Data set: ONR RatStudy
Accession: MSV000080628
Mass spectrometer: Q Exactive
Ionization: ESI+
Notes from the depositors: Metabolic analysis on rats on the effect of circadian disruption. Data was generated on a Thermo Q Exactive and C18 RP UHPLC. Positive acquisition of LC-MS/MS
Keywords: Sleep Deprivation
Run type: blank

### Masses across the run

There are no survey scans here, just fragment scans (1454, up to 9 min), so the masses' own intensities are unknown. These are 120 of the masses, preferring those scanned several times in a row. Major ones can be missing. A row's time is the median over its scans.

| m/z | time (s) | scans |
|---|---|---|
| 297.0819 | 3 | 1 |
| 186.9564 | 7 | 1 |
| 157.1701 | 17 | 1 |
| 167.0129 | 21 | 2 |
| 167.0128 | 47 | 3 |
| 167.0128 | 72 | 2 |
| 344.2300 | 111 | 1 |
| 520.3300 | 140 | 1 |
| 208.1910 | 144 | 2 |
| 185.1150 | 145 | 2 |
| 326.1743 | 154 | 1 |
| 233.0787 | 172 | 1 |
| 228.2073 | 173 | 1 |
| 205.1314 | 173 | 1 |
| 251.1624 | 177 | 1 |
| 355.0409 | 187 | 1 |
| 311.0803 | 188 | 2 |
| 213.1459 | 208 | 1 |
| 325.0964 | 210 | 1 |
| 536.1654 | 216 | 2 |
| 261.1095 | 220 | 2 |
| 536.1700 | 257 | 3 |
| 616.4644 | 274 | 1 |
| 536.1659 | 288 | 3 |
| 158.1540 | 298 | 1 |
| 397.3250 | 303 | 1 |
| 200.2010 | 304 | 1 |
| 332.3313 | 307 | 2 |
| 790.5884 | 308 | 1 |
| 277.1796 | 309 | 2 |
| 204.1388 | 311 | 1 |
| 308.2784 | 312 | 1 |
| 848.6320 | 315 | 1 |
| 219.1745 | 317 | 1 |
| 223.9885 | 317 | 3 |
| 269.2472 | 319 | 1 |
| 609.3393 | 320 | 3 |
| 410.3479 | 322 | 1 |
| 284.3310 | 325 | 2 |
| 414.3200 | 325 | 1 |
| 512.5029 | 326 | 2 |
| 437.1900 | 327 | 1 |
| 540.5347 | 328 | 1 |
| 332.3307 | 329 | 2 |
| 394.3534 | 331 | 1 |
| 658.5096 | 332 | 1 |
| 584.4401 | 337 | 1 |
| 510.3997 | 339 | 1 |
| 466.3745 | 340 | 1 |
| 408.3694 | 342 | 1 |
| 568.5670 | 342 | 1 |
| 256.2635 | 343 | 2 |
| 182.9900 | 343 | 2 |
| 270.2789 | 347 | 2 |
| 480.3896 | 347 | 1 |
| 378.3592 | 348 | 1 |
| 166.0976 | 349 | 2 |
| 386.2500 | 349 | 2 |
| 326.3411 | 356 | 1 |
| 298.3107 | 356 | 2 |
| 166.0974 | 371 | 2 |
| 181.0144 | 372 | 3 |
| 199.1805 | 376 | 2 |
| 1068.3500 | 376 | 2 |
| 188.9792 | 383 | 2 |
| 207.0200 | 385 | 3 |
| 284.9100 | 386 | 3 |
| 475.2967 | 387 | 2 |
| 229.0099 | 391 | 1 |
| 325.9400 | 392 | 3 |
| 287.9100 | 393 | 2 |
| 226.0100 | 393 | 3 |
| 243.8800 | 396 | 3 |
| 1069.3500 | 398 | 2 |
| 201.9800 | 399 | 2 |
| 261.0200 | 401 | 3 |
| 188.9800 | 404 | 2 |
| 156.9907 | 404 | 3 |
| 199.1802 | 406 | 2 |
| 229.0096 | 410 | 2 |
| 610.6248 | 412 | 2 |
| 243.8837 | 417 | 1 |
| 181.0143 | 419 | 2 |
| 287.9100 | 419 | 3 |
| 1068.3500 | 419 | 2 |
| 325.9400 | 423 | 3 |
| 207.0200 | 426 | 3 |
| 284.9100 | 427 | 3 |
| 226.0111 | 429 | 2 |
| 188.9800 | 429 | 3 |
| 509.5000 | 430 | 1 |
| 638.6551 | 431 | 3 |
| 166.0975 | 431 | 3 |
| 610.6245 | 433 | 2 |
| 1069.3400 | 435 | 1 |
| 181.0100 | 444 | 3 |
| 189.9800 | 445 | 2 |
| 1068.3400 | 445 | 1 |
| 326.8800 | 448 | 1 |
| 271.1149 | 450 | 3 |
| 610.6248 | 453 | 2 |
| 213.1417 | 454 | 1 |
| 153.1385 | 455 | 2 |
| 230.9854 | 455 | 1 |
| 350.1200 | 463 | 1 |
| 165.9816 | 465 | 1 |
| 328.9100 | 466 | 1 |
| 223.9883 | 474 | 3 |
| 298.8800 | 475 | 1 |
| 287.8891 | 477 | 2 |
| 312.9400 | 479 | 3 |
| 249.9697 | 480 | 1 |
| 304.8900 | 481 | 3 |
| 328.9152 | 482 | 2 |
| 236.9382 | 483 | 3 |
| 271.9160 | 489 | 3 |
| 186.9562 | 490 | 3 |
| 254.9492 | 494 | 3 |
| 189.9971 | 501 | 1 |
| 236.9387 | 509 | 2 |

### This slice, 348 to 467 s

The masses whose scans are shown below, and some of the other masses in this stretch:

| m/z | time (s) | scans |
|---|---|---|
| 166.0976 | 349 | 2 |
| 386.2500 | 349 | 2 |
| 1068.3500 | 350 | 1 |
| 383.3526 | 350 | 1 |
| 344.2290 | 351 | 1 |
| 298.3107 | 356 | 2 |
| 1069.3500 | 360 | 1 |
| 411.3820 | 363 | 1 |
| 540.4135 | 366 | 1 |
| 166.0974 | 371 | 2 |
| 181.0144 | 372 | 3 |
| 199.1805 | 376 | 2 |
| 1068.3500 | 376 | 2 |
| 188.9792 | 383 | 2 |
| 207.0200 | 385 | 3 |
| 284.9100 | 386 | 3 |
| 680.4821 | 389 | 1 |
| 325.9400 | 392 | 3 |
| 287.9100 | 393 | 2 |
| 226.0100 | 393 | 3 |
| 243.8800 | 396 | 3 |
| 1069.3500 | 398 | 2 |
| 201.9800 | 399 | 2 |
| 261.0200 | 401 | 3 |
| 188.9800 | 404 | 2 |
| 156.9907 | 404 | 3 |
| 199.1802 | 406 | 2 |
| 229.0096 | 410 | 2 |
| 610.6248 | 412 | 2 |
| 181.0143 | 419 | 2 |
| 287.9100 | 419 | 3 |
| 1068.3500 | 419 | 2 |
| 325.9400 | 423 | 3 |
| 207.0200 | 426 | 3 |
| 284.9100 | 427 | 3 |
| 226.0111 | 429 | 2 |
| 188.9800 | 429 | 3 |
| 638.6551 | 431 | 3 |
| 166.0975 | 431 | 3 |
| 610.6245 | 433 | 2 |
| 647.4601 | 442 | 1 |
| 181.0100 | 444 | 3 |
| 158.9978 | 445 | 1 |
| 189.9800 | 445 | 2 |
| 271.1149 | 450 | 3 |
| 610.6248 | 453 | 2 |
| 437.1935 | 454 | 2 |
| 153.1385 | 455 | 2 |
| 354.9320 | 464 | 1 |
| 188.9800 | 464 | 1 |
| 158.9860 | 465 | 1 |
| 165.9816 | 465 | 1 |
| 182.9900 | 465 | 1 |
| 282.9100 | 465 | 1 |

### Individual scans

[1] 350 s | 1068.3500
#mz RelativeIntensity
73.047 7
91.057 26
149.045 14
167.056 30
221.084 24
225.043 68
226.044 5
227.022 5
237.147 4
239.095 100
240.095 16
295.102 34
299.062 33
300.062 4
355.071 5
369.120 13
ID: Likely siloxane background ion.

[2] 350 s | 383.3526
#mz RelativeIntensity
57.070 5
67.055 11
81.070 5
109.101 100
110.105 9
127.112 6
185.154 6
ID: Composition C24H47O3+; not identified further. Class: Fatty Acyls.
Annotated peaks: m/z 185.154 C11H21O2+; m/z 127.112 C8H15O+; m/z 109.101 C8H13+; m/z 81.070 C6H9+; m/z 67.055 C5H7+; m/z 57.070 C4H9+

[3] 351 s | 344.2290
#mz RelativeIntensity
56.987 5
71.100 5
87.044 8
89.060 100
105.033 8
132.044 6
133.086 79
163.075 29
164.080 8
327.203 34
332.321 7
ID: Tentatively heptaethylene glycol, OCCOCCOCCOCCOCCOCCOCCO (C14H30O8, [M+NH4]+). Class: Organooxygen compounds.
Chance of each structure for C14H30O8 [M+NH4]+: heptaethylene glycol, OCCOCCOCCOCCOCCOCCOCCO 0.57; other 0.43
Annotated peaks: m/z 327.203 C14H31O8+; m/z 163.075 C10H11O2+; m/z 133.086 C6H13O3+; m/z 105.033 C7H5O+; m/z 89.060 C4H9O2+; m/z 87.044 C4H7O2+

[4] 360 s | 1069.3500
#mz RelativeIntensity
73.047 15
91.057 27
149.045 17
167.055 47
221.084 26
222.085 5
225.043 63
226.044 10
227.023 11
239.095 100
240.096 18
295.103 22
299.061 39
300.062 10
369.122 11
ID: Likely siloxane background ion.

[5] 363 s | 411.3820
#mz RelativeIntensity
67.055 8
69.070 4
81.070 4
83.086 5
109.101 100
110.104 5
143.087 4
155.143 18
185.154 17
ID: Likely formula C26H50O3 ([M+H]+, ion C26H51O3+).
Annotated peaks: m/z 185.154 C11H21O2+; m/z 155.143 C10H19O+; m/z 109.101 C8H13+; m/z 83.086 C6H11+; m/z 81.070 C6H9+; m/z 69.070 C5H9+; m/z 67.055 C5H7+

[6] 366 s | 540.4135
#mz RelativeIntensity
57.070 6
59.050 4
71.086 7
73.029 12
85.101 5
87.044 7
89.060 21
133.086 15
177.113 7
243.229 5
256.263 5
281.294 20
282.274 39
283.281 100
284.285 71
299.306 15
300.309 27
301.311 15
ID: By mass alone: 133.086 C6H13O3+, 89.060 C4H9O2+, 87.044 C4H7O2+, 73.029 C3H5O2+, 71.086 C5H11+, 57.070 C4H9+. Commonly read as 89.060 (polyethylene glycol unit), though other structures fit.

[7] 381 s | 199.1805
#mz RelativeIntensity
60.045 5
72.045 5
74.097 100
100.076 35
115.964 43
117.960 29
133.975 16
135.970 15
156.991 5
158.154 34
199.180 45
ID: Composition C11H23N2O+; not identified further. Class: Organic carbonic acids and derivatives.
Annotated peaks: m/z 199.180 C11H23N2O+ precursor; m/z 158.154 C9H20NO+; m/z 100.076 C5H10NO+; m/z 74.097 C4H12N+; m/z 72.045 C3H6NO+; m/z 60.045 C2H6NO+

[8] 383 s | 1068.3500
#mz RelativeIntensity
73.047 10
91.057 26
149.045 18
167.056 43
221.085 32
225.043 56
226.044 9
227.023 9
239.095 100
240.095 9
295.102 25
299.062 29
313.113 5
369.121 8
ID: Likely siloxane background ion.

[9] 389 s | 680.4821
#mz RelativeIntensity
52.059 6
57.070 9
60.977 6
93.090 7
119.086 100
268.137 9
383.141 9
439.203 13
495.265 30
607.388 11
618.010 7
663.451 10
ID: Ranked ion formulas (unconfirmed): C42H67NO4P+, score 0.21. By mass alone: 119.086 C9H11+, 57.070 C4H9+.

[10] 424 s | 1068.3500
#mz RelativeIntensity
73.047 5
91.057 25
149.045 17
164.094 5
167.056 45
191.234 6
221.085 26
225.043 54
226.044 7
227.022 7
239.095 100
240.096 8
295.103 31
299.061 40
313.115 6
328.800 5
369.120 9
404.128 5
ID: Likely siloxane background ion.

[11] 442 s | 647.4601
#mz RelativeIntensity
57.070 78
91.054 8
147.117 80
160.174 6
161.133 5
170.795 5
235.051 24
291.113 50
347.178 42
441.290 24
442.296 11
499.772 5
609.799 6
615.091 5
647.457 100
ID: Likely formula C42H63O3P ([M+H]+, ion C42H64O3P+). Class: Benzene and substituted derivatives.
Annotated peaks: m/z 647.457 C42H64O3P+ precursor; m/z 347.178 C20H28O3P+; m/z 235.051 C12H12O3P+; m/z 161.133 C12H17+; m/z 147.117 C11H15+; m/z 91.054 C7H7+; m/z 57.070 C4H9+

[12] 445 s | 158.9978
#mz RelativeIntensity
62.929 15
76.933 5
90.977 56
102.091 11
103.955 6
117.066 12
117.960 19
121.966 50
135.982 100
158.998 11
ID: Likely inorganic or metal-containing ion.

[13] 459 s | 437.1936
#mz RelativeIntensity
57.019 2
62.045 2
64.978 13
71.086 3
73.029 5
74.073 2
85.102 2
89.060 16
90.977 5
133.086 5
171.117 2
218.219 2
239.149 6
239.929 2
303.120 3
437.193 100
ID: Ion formula probably C24H30NaO6+.
Annotated peaks: m/z 437.193 C24H30NaO6+ precursor; m/z 303.120 C15H20NaO5+; m/z 239.149 C10H23O6+; m/z 171.117 C13H15+; m/z 85.102 C6H13+; m/z 73.029 C3H5O2+; m/z 71.086 C5H11+

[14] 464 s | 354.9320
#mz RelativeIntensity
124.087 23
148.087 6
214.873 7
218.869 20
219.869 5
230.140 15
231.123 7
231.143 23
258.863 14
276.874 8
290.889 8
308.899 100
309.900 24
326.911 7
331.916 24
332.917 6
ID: Likely inorganic or metal-containing ion.

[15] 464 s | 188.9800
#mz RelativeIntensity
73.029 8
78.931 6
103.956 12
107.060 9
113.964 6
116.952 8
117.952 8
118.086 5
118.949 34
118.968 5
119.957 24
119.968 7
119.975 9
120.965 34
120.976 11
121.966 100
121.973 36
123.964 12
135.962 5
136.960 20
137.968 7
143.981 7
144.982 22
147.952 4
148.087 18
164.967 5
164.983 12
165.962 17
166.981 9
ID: Likely inorganic or metal-containing ion.

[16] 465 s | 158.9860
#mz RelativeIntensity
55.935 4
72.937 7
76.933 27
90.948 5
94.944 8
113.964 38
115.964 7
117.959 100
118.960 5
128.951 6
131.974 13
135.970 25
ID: Likely inorganic or metal-containing ion.

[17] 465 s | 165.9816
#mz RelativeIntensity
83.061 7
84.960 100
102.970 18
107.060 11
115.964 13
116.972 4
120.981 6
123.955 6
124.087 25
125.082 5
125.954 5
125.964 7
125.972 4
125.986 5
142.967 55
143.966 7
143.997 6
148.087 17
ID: Likely inorganic or metal-containing ion.

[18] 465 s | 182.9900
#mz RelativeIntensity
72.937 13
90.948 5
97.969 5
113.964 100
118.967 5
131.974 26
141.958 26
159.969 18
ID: Likely inorganic or metal-containing ion.

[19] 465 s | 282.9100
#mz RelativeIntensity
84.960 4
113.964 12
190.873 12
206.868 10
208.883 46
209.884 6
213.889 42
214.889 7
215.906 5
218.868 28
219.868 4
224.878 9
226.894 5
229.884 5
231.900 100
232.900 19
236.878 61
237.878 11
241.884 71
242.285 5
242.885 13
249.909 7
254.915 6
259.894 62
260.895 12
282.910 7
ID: Likely inorganic or metal-containing ion.

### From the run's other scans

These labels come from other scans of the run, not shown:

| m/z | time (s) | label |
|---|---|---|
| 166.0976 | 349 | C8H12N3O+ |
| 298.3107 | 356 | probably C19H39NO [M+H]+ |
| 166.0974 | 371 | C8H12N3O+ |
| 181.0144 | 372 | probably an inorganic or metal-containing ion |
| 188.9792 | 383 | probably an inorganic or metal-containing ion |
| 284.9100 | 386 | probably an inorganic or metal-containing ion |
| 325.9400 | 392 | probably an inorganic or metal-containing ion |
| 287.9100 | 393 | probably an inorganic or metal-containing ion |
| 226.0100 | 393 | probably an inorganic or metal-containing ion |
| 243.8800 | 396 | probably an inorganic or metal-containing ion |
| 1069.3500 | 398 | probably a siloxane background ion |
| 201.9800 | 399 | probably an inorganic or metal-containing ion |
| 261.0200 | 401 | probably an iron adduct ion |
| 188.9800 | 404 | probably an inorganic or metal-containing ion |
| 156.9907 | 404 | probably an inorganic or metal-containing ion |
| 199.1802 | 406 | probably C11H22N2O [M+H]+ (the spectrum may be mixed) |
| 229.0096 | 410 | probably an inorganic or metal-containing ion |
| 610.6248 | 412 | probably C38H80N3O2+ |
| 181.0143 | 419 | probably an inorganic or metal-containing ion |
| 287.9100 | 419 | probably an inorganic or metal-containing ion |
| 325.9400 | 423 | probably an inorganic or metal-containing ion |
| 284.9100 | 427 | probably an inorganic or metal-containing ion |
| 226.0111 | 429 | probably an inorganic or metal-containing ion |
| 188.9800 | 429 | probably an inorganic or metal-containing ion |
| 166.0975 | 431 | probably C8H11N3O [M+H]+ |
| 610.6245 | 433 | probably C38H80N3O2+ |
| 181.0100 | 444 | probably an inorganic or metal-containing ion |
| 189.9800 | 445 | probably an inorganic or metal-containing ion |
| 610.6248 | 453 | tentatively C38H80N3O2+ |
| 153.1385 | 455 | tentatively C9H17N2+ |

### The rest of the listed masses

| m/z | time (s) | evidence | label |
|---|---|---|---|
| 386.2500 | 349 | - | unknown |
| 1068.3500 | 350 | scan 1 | probably a siloxane background ion |
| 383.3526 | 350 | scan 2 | C24H47O3+ |
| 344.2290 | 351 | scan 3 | tentatively heptaethylene glycol, C14H30O8 [M+NH4]+, usually a lab contaminant |
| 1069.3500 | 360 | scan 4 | probably a siloxane background ion |
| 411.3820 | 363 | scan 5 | probably C26H50O3 [M+H]+ |
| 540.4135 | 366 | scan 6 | unknown |
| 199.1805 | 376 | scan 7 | C11H23N2O+ |
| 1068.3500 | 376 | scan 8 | probably a siloxane background ion |
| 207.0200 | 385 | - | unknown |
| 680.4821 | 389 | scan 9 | unknown |
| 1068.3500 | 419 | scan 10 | probably a siloxane background ion |
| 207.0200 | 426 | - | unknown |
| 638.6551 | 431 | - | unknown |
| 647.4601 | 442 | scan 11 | probably C42H63O3P [M+H]+ |
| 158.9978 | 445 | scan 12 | probably an inorganic or metal-containing ion |
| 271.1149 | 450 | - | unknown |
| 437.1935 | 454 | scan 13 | tentatively C24H30NaO6+ |
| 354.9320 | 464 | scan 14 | probably an inorganic or metal-containing ion |
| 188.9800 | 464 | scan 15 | probably an inorganic or metal-containing ion |
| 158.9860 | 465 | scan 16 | probably an inorganic or metal-containing ion |
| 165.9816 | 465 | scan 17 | probably an inorganic or metal-containing ion |
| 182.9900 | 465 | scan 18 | probably an inorganic or metal-containing ion |
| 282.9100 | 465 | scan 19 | probably an inorganic or metal-containing ion |